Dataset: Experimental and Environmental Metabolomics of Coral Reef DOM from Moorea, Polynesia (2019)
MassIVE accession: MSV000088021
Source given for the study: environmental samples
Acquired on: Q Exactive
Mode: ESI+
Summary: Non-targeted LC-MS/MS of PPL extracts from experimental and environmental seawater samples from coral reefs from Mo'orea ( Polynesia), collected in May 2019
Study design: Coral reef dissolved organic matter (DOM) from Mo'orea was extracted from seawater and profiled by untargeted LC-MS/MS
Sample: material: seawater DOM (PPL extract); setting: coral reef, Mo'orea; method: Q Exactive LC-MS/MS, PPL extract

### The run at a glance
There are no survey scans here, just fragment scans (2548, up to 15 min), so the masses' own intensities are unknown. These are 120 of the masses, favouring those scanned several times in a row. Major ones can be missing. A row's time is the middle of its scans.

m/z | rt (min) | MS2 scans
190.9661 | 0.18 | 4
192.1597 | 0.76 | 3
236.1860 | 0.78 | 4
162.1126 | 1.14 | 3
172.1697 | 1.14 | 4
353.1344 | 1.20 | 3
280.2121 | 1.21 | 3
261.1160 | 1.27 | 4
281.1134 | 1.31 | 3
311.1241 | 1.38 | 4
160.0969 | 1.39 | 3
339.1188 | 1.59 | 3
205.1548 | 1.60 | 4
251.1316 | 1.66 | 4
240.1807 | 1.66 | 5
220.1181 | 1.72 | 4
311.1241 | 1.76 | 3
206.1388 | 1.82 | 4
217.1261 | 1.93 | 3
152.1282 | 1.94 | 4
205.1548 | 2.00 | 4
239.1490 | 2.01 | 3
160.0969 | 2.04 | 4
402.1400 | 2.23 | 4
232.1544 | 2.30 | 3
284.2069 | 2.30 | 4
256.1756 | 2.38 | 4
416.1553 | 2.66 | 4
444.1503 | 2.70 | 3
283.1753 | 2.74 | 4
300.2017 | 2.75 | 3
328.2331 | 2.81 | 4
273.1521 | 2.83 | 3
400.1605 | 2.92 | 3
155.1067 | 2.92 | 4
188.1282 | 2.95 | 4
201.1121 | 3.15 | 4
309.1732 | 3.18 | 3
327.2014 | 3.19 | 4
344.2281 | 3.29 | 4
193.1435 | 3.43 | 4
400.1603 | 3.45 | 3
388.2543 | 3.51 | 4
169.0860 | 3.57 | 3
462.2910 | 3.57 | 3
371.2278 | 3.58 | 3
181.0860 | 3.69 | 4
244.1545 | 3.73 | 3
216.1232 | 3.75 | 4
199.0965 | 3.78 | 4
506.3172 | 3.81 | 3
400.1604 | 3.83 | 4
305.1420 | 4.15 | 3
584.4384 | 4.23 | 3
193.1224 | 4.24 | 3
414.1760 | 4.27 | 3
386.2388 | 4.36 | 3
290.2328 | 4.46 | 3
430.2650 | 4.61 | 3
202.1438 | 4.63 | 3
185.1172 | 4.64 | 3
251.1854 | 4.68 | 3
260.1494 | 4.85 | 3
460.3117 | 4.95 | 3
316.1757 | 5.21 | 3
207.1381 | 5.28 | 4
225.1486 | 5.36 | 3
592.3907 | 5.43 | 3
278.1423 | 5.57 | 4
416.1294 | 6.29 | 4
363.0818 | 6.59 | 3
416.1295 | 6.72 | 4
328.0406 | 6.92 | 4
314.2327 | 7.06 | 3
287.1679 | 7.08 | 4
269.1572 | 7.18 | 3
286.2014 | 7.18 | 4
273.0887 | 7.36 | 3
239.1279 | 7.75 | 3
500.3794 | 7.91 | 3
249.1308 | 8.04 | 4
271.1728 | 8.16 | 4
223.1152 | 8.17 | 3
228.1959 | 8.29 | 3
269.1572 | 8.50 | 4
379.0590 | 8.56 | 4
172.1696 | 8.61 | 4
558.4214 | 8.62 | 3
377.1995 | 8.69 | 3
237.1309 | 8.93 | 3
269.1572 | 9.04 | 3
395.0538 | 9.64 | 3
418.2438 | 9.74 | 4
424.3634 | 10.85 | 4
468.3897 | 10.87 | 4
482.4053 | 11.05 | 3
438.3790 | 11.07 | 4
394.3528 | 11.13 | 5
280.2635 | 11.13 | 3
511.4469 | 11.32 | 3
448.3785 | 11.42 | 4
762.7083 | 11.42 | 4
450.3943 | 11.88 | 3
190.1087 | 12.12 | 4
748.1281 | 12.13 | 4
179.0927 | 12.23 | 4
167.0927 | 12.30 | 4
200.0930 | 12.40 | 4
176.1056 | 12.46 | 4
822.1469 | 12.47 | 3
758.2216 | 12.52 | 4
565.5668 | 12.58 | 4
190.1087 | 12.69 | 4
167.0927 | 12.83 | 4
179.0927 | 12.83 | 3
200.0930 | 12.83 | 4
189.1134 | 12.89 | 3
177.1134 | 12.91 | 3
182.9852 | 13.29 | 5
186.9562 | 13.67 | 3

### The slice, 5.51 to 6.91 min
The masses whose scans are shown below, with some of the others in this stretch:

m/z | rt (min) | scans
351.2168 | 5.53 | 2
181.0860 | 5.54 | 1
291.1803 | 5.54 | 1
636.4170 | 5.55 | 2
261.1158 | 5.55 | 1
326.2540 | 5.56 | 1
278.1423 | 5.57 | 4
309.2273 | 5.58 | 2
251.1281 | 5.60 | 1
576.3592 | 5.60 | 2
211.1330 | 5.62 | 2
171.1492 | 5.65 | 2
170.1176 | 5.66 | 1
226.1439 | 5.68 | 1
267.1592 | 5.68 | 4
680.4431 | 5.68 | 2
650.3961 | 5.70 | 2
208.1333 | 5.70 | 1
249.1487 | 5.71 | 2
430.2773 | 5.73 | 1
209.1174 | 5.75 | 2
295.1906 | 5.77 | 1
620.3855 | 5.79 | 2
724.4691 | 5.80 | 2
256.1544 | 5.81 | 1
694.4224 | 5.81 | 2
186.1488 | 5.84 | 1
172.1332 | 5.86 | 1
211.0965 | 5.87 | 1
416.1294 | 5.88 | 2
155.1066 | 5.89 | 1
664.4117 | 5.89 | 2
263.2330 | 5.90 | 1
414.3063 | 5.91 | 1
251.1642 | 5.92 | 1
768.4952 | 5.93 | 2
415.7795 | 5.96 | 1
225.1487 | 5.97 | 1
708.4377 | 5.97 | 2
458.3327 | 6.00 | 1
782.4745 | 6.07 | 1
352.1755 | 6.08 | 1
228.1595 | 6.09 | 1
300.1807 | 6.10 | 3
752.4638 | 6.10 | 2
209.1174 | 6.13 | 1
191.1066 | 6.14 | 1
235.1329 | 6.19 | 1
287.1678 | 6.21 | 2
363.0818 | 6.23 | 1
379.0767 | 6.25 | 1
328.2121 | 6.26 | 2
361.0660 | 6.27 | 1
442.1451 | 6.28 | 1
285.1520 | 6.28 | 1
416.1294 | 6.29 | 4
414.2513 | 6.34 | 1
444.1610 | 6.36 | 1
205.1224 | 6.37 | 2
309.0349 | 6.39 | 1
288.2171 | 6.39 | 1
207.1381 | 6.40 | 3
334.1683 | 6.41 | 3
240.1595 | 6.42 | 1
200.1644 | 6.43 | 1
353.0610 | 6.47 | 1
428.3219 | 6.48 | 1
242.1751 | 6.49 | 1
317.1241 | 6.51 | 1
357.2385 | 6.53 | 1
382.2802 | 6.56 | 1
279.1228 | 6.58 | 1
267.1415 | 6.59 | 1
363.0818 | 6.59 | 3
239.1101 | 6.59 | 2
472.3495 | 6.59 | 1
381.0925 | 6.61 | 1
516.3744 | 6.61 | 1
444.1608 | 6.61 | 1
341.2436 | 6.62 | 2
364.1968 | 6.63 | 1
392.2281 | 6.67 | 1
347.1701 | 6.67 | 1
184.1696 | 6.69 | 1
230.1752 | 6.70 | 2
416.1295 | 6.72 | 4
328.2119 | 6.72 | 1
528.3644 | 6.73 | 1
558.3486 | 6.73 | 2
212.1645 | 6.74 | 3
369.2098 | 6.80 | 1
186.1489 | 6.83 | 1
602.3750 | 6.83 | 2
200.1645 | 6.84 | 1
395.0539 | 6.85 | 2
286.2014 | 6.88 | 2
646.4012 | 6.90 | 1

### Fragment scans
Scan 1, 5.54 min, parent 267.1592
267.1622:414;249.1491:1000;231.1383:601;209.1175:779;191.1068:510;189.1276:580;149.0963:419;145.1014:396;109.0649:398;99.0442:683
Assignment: The ion is C15H23O4+.
Peaks:
  99.0442 C5H7O2+
  109.0649 C7H9O+
  145.1014 C11H13+
  149.0963 C10H13O+
  189.1276 C13H17O+ (C2H6O3 lost)
  191.1068 C12H15O2+ (C3H8O2 lost)
  209.1175 C12H17O3+ (C3H6O lost)
  231.1383 C15H19O2+ (2 H2O lost)
  249.1491 C15H21O3+ (H2O lost)
  267.1622 C15H23O4+ precursor

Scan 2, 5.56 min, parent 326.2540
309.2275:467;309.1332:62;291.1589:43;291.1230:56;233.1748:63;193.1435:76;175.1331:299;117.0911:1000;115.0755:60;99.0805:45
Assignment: Tentatively PPG (5), CC(O)COC(C)COC(C)COC(C)COC(C)CO or a related isomer (C15H32O6, [M+NH4]+). Likely class: Organooxygen compounds.
Chance of each structure for C15H32O6 [M+NH4]+:
  PPG (5), CC(O)COC(C)COC(C)COC(C)COC(C)CO 0.32
  OCCCOCCCOCCCOCCCOCCCO 0.22
  CC(O)COCC(C)OCC(C)OCC(C)OCC(C)O (in silico) 0.06
  CC(O)COC(C)COCC(C)OCC(C)OCC(C)O 0.04
  CC(O)COCC(C)OC(C)COCC(C)OC(C)CO 0.03
  none of these 0.33
Peaks:
  99.0805 C6H11O+
  115.0755 C6H11O2+
  117.0911 C6H13O2+
  175.1331 C9H19O3+
  193.1435 C9H21O4+
  233.1748 C12H25O4+
  309.2275 C15H33O6+ (NH3 lost)

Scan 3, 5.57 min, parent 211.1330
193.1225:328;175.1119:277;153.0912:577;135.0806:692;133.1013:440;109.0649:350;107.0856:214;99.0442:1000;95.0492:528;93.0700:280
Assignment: The ion is C12H19O3+.
Peaks:
  93.0700 C7H9+
  95.0492 C6H7O+
  99.0442 C5H7O2+
  107.0856 C8H11+
  109.0649 C7H9O+
  133.1013 C10H13+ (C2H6O3 lost)
  135.0806 C9H11O+ (C3H8O2 lost)
  153.0912 C9H13O2+ (C3H6O lost)
  175.1119 C12H15O+ (2 H2O lost)
  193.1225 C12H17O2+ (H2O lost)

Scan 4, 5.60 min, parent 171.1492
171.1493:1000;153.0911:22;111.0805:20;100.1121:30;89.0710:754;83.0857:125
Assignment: Ion C9H19N2O+, likely [M+H]+ of C9H18N2O; structure open.
Chance of each structure for C9H18N2O [M+H]+:
  2-amino-N-cyclohexylpropanamide, CC(N)C(=O)NC1CCCCC1 0.08
  2-(methylamino)-N-(1-methylcyclopentyl)acetamide, CNCC(=O)NC1(C)CCCC1 0.04
  1-Cyclohexyl-3-ethylurea, CCNC(=O)NC1CCCCC1 0.04
  none of these 0.84
Peaks:
  83.0857 C6H11+ (C3H8N2O lost)
  89.0710 C3H9N2O+ (C6H10 lost)
  171.1493 C9H19N2O+ precursor

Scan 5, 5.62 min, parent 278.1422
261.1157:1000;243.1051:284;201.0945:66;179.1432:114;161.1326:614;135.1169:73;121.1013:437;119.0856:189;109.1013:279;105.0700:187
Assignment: Level 3: related to the [M+NH4]+ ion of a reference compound, CC12CCC(C(S(=O)(=O)O)C1=O)C2(C)C, with +C2H4 (+28.0313 Da). Likely C12H20O4S, observed as [M+NH4]+. Treat the relationship as a lead only.
Peaks:
  105.0700 C8H9+
  109.1013 C8H13+
  135.1169 C10H15+
  179.1432 C12H19O+
  243.1051 C12H19O3S+ (H2O + NH3 lost)
  261.1157 C12H21O4S+ (NH3 lost)

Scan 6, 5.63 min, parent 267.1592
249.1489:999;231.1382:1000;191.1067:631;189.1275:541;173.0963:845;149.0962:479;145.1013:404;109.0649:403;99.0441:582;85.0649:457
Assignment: The ion is C15H23O4+.
Peaks:
  85.0649 C5H9O+
  99.0441 C5H7O2+
  109.0649 C7H9O+
  145.1013 C11H13+
  149.0962 C10H13O+
  173.0963 C12H13O+
  189.1275 C13H17O+ (C2H6O3 lost)
  191.1067 C12H15O2+ (C3H8O2 lost)
  231.1382 C15H19O2+ (2 H2O lost)
  249.1489 C15H21O3+ (H2O lost)

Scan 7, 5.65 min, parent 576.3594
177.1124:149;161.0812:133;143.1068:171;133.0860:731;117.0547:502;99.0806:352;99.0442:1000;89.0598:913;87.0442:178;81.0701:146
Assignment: Ion C25H54NO13+, likely [M+NH4]+ of C25H50O13; structure open.
Peaks:
  81.0701 C6H9+
  87.0442 C4H7O2+
  89.0598 C4H9O2+
  99.0442 C5H7O2+
  99.0806 C6H11O+
  117.0547 C5H9O3+
  133.0860 C6H13O3+
  143.1068 C8H15O2+
  161.0812 C7H13O4+
  177.1124 C8H17O4+

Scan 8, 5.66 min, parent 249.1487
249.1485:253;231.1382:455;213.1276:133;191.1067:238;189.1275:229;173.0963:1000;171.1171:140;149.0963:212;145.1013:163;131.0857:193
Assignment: The ion is C15H21O3+.
Peaks:
  131.0857 C10H11+
  145.1013 C11H13+
  149.0963 C10H13O+
  171.1171 C13H15+ (C2H6O3 lost)
  173.0963 C12H13O+ (C3H8O2 lost)
  189.1275 C13H17O+ (C2H4O2 lost)
  191.1067 C12H15O2+ (C3H6O lost)
  213.1276 C15H17O+ (2 H2O lost)
  231.1382 C15H19O2+ (H2O lost)
  249.1485 C15H21O3+ precursor

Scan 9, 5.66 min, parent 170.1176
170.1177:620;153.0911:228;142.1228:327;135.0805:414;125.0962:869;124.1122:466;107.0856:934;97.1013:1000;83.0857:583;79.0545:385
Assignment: The ion is C9H16NO2+. Possibly formed in the source.
Peaks:
  79.0545 C6H7+ (C3H9NO2 lost)
  83.0857 C6H11+ (C3H5NO2 lost)
  97.1013 C7H13+ (C2H3NO2 lost)
  107.0856 C8H11+ (CH5NO2 lost)
  124.1122 C8H14N+ (CH2O2 lost)
  125.0962 C8H13O+ (CH3NO lost)
  135.0805 C9H11O+ (H2O + NH3 lost)
  142.1228 C8H16NO+ (CO lost)
  153.0911 C9H13O2+ (NH3 lost)
  170.1177 C9H16NO2+ precursor

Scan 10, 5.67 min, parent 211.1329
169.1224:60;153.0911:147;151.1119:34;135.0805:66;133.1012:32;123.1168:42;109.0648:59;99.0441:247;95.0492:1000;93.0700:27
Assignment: The ion is C12H19O3+.
Peaks:
  95.0492 C6H7O+
  99.0441 C5H7O2+
  109.0648 C7H9O+
  123.1168 C9H15+ (C3H4O3 lost)
  135.0805 C9H11O+ (C3H8O2 lost)
  153.0911 C9H13O2+ (C3H6O lost)
  169.1224 C10H17O2+ (C2H2O lost)

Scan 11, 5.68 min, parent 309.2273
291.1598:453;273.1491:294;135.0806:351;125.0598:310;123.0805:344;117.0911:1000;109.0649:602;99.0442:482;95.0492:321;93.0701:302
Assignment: Comes out with scan 2, and together they fit one molecule, C15H32O6, as [M+NH4]+ there and [M+H]+ here. That would make the ion C15H33O6+.
Peaks:
  93.0701 C7H9+
  95.0492 C6H7O+
  99.0442 C5H7O2+
  109.0649 C7H9O+
  117.0911 C6H13O2+
  125.0598 C7H9O2+
  135.0806 C9H11O+

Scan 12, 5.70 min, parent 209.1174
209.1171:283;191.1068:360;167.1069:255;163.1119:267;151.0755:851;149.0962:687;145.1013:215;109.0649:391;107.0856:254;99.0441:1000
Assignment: The ion is C12H17O3+.
Peaks:
  99.0441 C5H7O2+
  107.0856 C8H11+
  109.0649 C7H9O+
  145.1013 C11H13+ (CH2O2 + H2O lost)
  149.0962 C10H13O+ (C2H4O2 lost)
  151.0755 C9H11O2+ (C3H6O lost)
  163.1119 C11H15O+ (CH2O2 lost)
  167.1069 C10H15O2+ (C2H2O lost)
  191.1068 C12H15O2+ (H2O lost)
  209.1171 C12H17O3+ precursor

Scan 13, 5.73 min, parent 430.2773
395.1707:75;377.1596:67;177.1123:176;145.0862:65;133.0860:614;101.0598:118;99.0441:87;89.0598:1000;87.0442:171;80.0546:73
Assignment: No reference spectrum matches. No confident formula. By mass alone: 145.0862 C7H13O3+, 133.0860 C6H13O3+, 101.0598 C5H9O2+, 99.0441 C5H7O2+, 89.0598 C4H9O2+, 87.0442 C4H7O2+. Possible markers: 133.0860 (polyethylene glycol unit), 89.0598 (polyethylene glycol unit).

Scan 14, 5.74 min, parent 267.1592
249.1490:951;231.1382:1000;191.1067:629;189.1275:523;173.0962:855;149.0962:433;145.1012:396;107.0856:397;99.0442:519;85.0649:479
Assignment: The ion is C15H23O4+.
Peaks:
  85.0649 C5H9O+
  99.0442 C5H7O2+
  107.0856 C8H11+
  145.1012 C11H13+
  149.0962 C10H13O+
  173.0962 C12H13O+
  189.1275 C13H17O+ (C2H6O3 lost)
  191.1067 C12H15O2+ (C3H8O2 lost)
  231.1382 C15H19O2+ (2 H2O lost)
  249.1490 C15H21O3+ (H2O lost)

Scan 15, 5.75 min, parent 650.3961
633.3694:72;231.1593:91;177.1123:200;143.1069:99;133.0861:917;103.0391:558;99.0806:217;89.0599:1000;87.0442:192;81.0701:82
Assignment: Ion C28H60NO15+, likely [M+NH4]+ of C28H56O15; structure open. Likely class: Carboxylic acids and derivatives.
Chance of each structure for C28H56O15 [M+NH4]+:
  CCOC(=O)COCCOCCOCCOCCOCCOCCOCCOCCOCCOCCOCCOCCO (in silico) 0.06
  COC(=O)CCOCCOCCOCCOCCOCCOCCOCCOCCOCCOCCOCCOCCO 0.04
  none of these 0.90
Peaks:
  81.0701 C6H9+
  87.0442 C4H7O2+
  89.0599 C4H9O2+
  99.0806 C6H11O+
  103.0391 C4H7O3+
  133.0861 C6H13O3+
  143.1069 C8H15O2+
  177.1123 C8H17O4+
  231.1593 C12H23O4+
  633.3694 C28H57O15+ (NH3 lost)

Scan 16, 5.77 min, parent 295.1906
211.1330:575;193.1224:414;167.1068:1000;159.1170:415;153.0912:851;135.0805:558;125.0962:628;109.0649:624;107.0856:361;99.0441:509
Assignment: Ion C17H27O4+, likely [M+H]+ of C17H26O4; structure open.
Peaks:
  99.0441 C5H7O2+
  107.0856 C8H11+
  109.0649 C7H9O+
  125.0962 C8H13O+
  135.0805 C9H11O+
  153.0912 C9H13O2+
  159.1170 C12H15+
  167.1068 C10H15O2+
  193.1224 C12H17O2+
  211.1330 C12H19O3+ (C5H8O lost)

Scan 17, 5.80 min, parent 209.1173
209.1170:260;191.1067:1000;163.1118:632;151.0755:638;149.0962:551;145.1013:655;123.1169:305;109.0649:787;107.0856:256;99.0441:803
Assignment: The ion is C12H17O3+.
Peaks:
  99.0441 C5H7O2+
  107.0856 C8H11+
  109.0649 C7H9O+
  123.1169 C9H15+ (C3H2O3 lost)
  145.1013 C11H13+ (CH2O2 + H2O lost)
  149.0962 C10H13O+ (C2H4O2 lost)
  151.0755 C9H11O2+ (C3H6O lost)
  163.1118 C11H15O+ (CH2O2 lost)
  191.1067 C12H15O2+ (H2O lost)
  209.1170 C12H17O3+ precursor

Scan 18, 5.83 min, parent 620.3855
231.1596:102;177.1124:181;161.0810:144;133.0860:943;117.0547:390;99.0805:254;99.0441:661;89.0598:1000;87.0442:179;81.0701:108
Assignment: Ion C27H58NO14+, likely [M+NH4]+ of C27H54O14; structure open.
Peaks:
  81.0701 C6H9+
  87.0442 C4H7O2+
  89.0598 C4H9O2+
  99.0441 C5H7O2+
  99.0805 C6H11O+
  117.0547 C5H9O3+
  133.0860 C6H13O3+
  161.0810 C7H13O4+
  177.1124 C8H17O4+
  231.1596 C12H23O4+

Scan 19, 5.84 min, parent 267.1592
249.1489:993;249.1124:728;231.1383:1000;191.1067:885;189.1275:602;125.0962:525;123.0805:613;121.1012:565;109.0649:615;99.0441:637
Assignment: The ion is C15H23O4+.
Peaks:
  99.0441 C5H7O2+
  109.0649 C7H9O+
  125.0962 C8H13O+
  189.1275 C13H17O+ (C2H6O3 lost)
  191.1067 C12H15O2+ (C3H8O2 lost)
  231.1383 C15H19O2+ (2 H2O lost)
  249.1489 C15H21O3+ (H2O lost)

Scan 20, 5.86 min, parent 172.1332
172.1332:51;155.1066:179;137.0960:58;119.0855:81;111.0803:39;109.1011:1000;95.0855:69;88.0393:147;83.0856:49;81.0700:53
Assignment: Ion C9H18NO2+, likely [M+NH4]+ of C9H14O2; structure open.
Peaks:
  81.0700 C6H9+ (C3H9NO2 lost)
  83.0856 C6H11+ (C3H7NO2 lost)
  95.0855 C7H11+ (C2H7NO2 lost)
  109.1011 C8H13+ (CH5NO2 lost)
  119.0855 C9H11+ (2 H2O + NH3 lost)
  137.0960 C9H13O+ (H2O + NH3 lost)
  155.1066 C9H15O2+ (NH3 lost)
  172.1332 C9H18NO2+ precursor

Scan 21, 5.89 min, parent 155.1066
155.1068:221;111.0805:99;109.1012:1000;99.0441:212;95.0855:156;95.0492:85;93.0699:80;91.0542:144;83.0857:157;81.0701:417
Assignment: The ion is C9H15O2+.
Peaks:
  81.0701 C6H9+ (C3H6O2 lost)
  83.0857 C6H11+ (C3H4O2 lost)
  91.0542 C7H7+
  93.0699 C7H9+ (C2H6O2 lost)
  95.0492 C6H7O+ (C3H8O lost)
  95.0855 C7H11+ (C2H4O2 lost)
  99.0441 C5H7O2+ (C4H8 lost)
  109.1012 C8H13+ (CH2O2 lost)
  111.0805 C7H11O+ (C2H4O lost)
  155.1068 C9H15O2+ precursor

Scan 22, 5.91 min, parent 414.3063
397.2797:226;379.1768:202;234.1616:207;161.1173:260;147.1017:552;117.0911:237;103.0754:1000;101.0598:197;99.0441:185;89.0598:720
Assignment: Ion C19H44NO8+, likely [M+NH4]+ of C19H40O8; structure open. Likely class: Organooxygen compounds.
Peaks:
  89.0598 C4H9O2+
  99.0441 C5H7O2+
  101.0598 C5H9O2+
  103.0754 C5H11O2+
  117.0911 C6H13O2+
  147.1017 C7H15O3+
  161.1173 C8H17O3+
  397.2797 C19H41O8+ (NH3 lost)

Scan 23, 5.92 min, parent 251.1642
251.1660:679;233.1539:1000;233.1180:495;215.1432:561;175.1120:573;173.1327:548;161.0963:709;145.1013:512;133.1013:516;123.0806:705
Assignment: Formula C15H22O3, ion [M+H]+. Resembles 6,7-bis(hydroxymethyl)-4,9a-dimethyl-2,7,8,9-tetrahydro-1H-benzo[7]annulen-3-one (CC1=C2C=C(CO)C(CO)CCC2(C)CCC1=O) but not peak for peak; possibly an isomer. Compound class: Organooxygen compounds.
Peaks:
  133.1013 C10H13+
  145.1013 C11H13+
  161.0963 C11H13O+ (C4H10O2 lost)
  173.1327 C13H17+ (C2H6O3 lost)
  175.1120 C12H15O+ (C3H8O2 lost)
  215.1432 C15H19O+ (2 H2O lost)
  233.1539 C15H21O2+ (H2O lost)
  251.1660 C15H23O3+ precursor

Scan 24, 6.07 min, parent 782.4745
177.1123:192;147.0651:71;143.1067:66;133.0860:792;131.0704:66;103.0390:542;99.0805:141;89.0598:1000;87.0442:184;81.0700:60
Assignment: Ion C34H72NO18+, likely [M+NH4]+ of C34H68O18; structure open.
Peaks:
  81.0700 C6H9+
  87.0442 C4H7O2+
  89.0598 C4H9O2+
  99.0805 C6H11O+
  103.0390 C4H7O3+
  131.0704 C6H11O3+
  133.0860 C6H13O3+
  143.1067 C8H15O2+
  147.0651 C6H11O4+
  177.1123 C8H17O4+

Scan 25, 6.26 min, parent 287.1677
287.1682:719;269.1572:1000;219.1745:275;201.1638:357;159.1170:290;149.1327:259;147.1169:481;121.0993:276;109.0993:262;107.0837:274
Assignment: Ion C15H27O3S+, likely [M+H]+ of C15H26O3S; structure open.
Peaks:
  147.1169 C11H15+
  149.1327 C11H17+
  159.1170 C12H15+
  201.1638 C15H21+
  219.1745 C15H23O+
  269.1572 C15H25O2S+ (H2O lost)
  287.1682 C15H27O3S+ precursor

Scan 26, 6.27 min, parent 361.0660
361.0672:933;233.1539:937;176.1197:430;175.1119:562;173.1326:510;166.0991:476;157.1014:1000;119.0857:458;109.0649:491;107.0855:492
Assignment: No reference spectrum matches. No confident formula. By mass alone: 157.1014 C12H13+, 119.0857 C9H11+, 109.0649 C7H9O+, 107.0855 C8H11+.

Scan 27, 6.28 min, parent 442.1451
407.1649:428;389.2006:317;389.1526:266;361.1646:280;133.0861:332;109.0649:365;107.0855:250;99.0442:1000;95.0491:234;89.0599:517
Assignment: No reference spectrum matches. No confident formula. By mass alone: 133.0861 C6H13O3+, 109.0649 C7H9O+, 107.0855 C8H11+, 99.0442 C5H7O2+, 95.0491 C6H7O+, 89.0599 C4H9O2+. Possible markers: 133.0861 (polyethylene glycol unit), 89.0599 (polyethylene glycol unit).

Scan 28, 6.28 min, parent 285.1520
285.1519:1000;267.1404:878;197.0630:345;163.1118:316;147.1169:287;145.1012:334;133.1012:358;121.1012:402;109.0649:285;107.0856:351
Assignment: Ion C15H25O3S+, likely [M+H]+ of C15H24O3S; structure open. A better scan would help confirm this.
Peaks:
  107.0856 C8H11+
  109.0649 C7H9O+
  133.1012 C10H13+
  145.1012 C11H13+
  147.1169 C11H15+
  163.1118 C11H15O+
  197.0630 C10H13O2S+ (C5H12O lost)
  285.1519 C15H25O3S+ precursor

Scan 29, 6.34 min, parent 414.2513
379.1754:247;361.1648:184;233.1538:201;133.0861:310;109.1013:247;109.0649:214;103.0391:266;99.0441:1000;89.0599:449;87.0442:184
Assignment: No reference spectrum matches. No confident formula. By mass alone: 133.0861 C6H13O3+, 109.1013 C8H13+, 109.0649 C7H9O+, 103.0391 C4H7O3+, 99.0441 C5H7O2+, 89.0599 C4H9O2+, 87.0442 C4H7O2+. Possible markers: 133.0861 (polyethylene glycol unit), 89.0599 (polyethylene glycol unit).

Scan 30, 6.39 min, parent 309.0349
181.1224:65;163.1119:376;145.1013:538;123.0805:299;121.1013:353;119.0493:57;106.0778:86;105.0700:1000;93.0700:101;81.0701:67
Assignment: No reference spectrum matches. No confident formula. By mass alone: 105.0700 C8H9+, 93.0700 C7H9+, 81.0701 C6H9+.

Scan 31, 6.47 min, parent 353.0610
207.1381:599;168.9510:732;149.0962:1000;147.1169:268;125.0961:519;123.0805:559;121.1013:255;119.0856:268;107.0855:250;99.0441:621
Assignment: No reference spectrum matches. No confident formula. By mass alone: 149.0962 C10H13O+, 147.1169 C11H15+, 125.0961 C8H13O+, 119.0856 C9H11+, 107.0855 C8H11+, 99.0441 C5H7O2+.

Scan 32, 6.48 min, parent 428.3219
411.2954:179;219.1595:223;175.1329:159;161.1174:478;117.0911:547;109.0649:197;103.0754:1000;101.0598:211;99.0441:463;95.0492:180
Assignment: Best ion formula, uncertain: C20H46NO8+.
Peaks:
  95.0492 C6H7O+
  99.0441 C5H7O2+
  101.0598 C5H9O2+
  103.0754 C5H11O2+
  109.0649 C7H9O+
  117.0911 C6H13O2+
  161.1174 C8H17O3+
  175.1329 C9H19O3+
  219.1595 C11H23O4+
  411.2954 C20H43O8+ (NH3 lost)

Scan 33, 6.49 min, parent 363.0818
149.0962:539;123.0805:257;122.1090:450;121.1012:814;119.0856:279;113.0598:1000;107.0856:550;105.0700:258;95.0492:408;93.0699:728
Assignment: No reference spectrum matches. Formula candidates: C19H20ClO3S+ 0.25; C16H15N2O8+ 0.10. By mass alone: 149.0962 C10H13O+, 119.0856 C9H11+, 113.0598 C6H9O2+, 107.0856 C8H11+, 105.0700 C8H9+, 95.0492 C6H7O+, 93.0699 C7H9+.

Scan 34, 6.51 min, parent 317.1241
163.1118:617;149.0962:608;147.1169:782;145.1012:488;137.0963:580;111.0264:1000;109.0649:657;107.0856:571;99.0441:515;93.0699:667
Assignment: Best ion formula, uncertain: C15H25O3S2+.
Peaks:
  93.0699 C7H9+
  99.0441 C5H7O2+
  107.0856 C8H11+
  109.0649 C7H9O+
  111.0264 C6H7S+
  137.0963 C9H13O+
  145.1012 C11H13+
  147.1169 C11H15+
  149.0962 C10H13O+
  163.1118 C11H15O+

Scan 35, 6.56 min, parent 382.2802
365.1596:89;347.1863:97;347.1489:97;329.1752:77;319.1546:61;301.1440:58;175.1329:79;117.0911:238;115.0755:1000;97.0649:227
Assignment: Ion C18H40NO7+, likely [M+NH4]+ of C18H36O7; structure open. Likely class: Organooxygen compounds.
Chance of each structure for C18H36O7 [M+NH4]+:
  CC(O)COC(C)COC(C)COC(C)COC(C)COCC1CO1 (in silico) 0.07
  CC(O)COC(C)COCC(C)OCC(C)OCC1COC(C)(C)O1 0.04
  CC(=O)COCC(C)OCC(C)OCC(C)OCC(C)OCC(C)O (in silico) 0.03
  none of these 0.86
Peaks:
  97.0649 C6H9O+
  115.0755 C6H11O2+
  117.0911 C6H13O2+
  175.1329 C9H19O3+

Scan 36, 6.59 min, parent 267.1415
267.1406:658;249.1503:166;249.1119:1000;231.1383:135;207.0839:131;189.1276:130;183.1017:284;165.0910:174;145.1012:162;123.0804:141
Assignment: Best ion formula, uncertain: C15H23O2S+. The call may need more than this one scan.
Peaks:
  145.1012 C11H13+
  165.0910 C10H13O2+
  189.1276 C13H17O+ (C2H6OS lost)
  207.0839 C12H15OS+ (C3H8O lost)
  231.1383 C15H19O2+
  267.1406 C15H23O2S+ precursor

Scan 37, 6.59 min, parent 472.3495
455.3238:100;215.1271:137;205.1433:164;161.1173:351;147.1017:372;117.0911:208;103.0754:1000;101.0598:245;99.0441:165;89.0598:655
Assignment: Ion C22H50NO9+, likely [M+NH4]+ of C22H46O9; structure open. Likely class: Organooxygen compounds.
Peaks:
  89.0598 C4H9O2+
  99.0441 C5H7O2+
  101.0598 C5H9O2+
  103.0754 C5H11O2+
  117.0911 C6H13O2+
  147.1017 C7H15O3+
  161.1173 C8H17O3+
  205.1433 C10H21O4+
  215.1271 C11H19O4+

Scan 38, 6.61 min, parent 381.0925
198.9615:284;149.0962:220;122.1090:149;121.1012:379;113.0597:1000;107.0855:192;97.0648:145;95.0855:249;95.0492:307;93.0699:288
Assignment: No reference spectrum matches. Formula candidates: C16H17N2O9+ 0.76; C19H22ClO4S+ 0.12. The first would be C16H16N2O9 as [M+H]+. If C16H17N2O9+: assigned product ions: 149.0962 C10H13O+, 113.0597 C6H9O2+, 107.0855 C8H11+, 97.0648 C6H9O+, 95.0855 C7H11+, 95.0492 C6H7O+, 93.0699 C7H9+.

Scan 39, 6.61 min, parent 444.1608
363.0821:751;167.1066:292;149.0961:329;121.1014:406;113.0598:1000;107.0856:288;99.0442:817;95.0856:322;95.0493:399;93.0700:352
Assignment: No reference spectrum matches. Formula candidates: C27H23FNO4+ 0.55; C18H26N3O10+ 0.08. If C27H23FNO4+: assigned product ions: 363.0821 C25H12FO2+, 167.1066 C10H15O2+, 149.0961 C10H13O+, 113.0598 C6H9O2+, 107.0856 C8H11+, 99.0442 C5H7O2+, 95.0856 C7H11+, 95.0493 C6H7O+, 93.0700 C7H9+.

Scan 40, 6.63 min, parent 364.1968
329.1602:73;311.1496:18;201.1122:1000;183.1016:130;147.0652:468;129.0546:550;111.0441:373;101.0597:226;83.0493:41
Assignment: Tentatively 6-[4-(5-carboxypentanoyloxy)butoxy]-6-oxohexanoic acid, O=C(O)CCCCC(=O)OCCCCOC(=O)CCCCC(=O)O or a related isomer (C16H26O8, [M+NH4]+).
Chance of each structure for C16H26O8 [M+NH4]+:
  6-[4-(5-carboxypentanoyloxy)butoxy]-6-oxohexanoic acid, O=C(O)CCCCC(=O)OCCCCOC(=O)CCCCC(=O)O 0.41
  6-[3-(5-carboxypentanoyloxy)butoxy]-6-oxohexanoic acid, CC(CCOC(=O)CCCCC(=O)O)OC(=O)CCCCC(=O)O 0.15
  none of these 0.44
Peaks:
  83.0493 C5H7O+
  101.0597 C5H9O2+
  111.0441 C6H7O2+
  129.0546 C6H9O3+
  147.0652 C6H11O4+
  183.1016 C10H15O3+
  201.1122 C10H17O4+
  329.1602 C16H25O7+ (H2O + NH3 lost)

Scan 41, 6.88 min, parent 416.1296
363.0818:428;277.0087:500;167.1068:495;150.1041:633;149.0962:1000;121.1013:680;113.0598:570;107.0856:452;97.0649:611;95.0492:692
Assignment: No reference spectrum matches. Formula candidates: C12H28NNaO11P+ 0.09. By mass alone: 167.1068 C10H15O2+, 149.0962 C10H13O+, 113.0598 C6H9O2+, 107.0856 C8H11+, 97.0649 C6H9O+, 95.0492 C6H7O+.

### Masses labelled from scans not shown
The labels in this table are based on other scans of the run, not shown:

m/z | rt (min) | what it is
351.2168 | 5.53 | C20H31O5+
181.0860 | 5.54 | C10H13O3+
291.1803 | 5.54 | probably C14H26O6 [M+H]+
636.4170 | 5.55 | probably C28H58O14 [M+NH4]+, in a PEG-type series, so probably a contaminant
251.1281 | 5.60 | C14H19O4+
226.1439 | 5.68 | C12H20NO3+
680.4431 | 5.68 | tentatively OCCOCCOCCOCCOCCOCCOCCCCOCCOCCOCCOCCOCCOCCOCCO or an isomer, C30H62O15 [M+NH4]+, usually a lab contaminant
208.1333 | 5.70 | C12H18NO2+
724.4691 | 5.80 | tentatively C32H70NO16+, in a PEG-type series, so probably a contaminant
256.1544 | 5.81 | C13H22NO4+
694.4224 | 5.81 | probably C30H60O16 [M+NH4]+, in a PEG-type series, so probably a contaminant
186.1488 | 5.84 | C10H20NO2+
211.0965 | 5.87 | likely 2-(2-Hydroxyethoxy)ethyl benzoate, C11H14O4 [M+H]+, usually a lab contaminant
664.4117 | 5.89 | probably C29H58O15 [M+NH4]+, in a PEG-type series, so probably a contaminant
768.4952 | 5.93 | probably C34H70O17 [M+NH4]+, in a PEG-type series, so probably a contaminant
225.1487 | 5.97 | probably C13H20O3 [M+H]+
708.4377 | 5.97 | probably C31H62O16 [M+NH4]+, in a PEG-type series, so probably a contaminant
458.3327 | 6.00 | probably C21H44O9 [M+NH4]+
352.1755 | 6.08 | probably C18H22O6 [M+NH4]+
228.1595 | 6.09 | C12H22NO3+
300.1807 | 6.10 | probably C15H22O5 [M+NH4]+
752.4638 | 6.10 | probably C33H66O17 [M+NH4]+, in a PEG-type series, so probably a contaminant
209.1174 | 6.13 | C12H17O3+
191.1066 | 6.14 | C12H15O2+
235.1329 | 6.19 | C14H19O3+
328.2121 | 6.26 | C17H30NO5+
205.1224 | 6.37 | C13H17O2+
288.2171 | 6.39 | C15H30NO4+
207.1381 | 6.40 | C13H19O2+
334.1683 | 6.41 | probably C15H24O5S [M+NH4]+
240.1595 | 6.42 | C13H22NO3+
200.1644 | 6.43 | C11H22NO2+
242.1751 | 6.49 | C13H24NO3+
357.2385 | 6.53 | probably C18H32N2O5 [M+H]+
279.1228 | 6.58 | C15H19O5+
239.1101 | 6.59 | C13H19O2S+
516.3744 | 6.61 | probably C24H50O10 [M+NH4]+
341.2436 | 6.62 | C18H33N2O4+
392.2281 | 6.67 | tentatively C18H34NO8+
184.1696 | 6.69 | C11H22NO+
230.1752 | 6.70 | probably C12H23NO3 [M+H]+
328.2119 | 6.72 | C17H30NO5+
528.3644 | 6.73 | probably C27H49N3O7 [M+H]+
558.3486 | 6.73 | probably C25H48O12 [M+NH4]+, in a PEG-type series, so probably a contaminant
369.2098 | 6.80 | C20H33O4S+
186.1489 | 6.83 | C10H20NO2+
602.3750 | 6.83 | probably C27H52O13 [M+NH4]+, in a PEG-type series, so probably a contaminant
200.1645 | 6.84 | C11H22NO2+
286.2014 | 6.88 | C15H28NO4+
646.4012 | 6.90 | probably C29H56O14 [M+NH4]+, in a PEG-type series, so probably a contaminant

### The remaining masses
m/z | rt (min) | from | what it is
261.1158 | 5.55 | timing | probably [M+H]+ of the molecule that gives 278.1423 (C12H20O4S)
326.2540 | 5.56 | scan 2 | tentatively PPG (5) or an isomer, C15H32O6 [M+NH4]+, usually a lab contaminant
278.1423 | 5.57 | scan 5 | probably C12H20O4S [M+NH4]+
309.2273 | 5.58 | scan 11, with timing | probably [M+H]+ of the molecule that gives 326.2540 (tentatively PPG (5) or an isomer), usually a lab contaminant
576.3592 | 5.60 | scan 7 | probably C25H50O13 [M+NH4]+, in a PEG-type series, so probably a contaminant
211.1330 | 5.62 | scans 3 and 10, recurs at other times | C12H19O3+ (perhaps background, or a peak's tail)
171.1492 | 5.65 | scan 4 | probably C9H18N2O [M+H]+
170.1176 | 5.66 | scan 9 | C9H16NO2+
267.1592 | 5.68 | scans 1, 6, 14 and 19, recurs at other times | C15H23O4+ (perhaps background, or a peak's tail)
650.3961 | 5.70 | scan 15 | probably C28H56O15 [M+NH4]+, in a PEG-type series, so probably a contaminant
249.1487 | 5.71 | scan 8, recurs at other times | C15H21O3+ (perhaps background, or a peak's tail)
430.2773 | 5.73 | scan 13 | no label
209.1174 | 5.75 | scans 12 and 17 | C12H17O3+
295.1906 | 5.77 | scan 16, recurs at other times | probably C17H26O4 [M+H]+ (perhaps background, or a peak's tail)
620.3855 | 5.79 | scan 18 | probably C27H54O14 [M+NH4]+, in a PEG-type series, so probably a contaminant
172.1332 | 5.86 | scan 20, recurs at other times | probably C9H14O2 [M+NH4]+ (perhaps background, or a peak's tail)
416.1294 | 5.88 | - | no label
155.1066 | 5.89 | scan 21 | C9H15O2+
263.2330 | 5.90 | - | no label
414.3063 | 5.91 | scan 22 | probably C19H40O8 [M+NH4]+
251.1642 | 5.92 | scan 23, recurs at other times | tentatively 6,7-bis(hydroxymethyl)-4,9a-dimethyl-2,7,8,9-tetrahydro-1H-benzo[7]annulen-3-one or an isomer, C15H22O3 [M+H]+ (perhaps background, or a peak's tail)
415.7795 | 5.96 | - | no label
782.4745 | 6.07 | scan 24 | probably C34H68O18 [M+NH4]+, in a PEG-type series, so probably a contaminant
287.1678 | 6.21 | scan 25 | probably C15H26O3S [M+H]+
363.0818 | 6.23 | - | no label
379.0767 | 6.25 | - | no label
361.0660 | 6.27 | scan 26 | no label
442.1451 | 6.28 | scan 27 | no label
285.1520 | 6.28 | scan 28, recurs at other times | probably C15H24O3S [M+H]+ (perhaps background, or a peak's tail)
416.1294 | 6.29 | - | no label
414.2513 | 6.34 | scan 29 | no label
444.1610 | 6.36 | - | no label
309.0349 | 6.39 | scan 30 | no label
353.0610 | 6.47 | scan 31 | no label
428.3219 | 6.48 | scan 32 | tentatively C20H46NO8+
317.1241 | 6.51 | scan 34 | tentatively C15H25O3S2+
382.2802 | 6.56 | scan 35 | probably C18H36O7 [M+NH4]+
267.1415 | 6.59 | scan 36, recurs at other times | tentatively C15H23O2S+ (perhaps background, or a peak's tail)
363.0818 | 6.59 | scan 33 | no label
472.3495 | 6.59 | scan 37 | probably C22H46O9 [M+NH4]+
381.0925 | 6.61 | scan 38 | no label
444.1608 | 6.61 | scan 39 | no label
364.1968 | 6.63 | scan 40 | tentatively 6-[4-(5-carboxypentanoyloxy)butoxy]-6-oxohexanoic acid or an isomer, C16H26O8 [M+NH4]+, usually a lab contaminant
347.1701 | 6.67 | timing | probably [M+H]+ of the molecule that gives 364.1968 (C16H26O8), usually a lab contaminant
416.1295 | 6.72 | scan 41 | no label
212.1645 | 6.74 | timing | probably [M+H-H2O]+ of the molecule that gives 230.1752 (C12H23NO3)
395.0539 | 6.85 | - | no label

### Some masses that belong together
- At 5.56 min, 2 masses probably come from one molecule, tentatively PPG (5) or an isomer (C15H32O6), usually a lab contaminant: 326.2540 [M+NH4]+ and 309.2273 [M+H]+.
- At 5.57 min, 2 masses probably come from one molecule, C12H20O4S: 278.1423 [M+NH4]+ and 261.1158 [M+H]+.
- At 6.63 min, 2 masses probably come from one molecule, tentatively 6-[4-(5-carboxypentanoyloxy)butoxy]-6-oxohexanoic acid or an isomer (C16H26O8), usually a lab contaminant: 364.1968 [M+NH4]+ and 347.1701 [M+H]+.
- At 6.70 min, 2 masses probably come from one molecule, C12H23NO3: 230.1752 [M+H]+ and 212.1645 [M+H-H2O]+.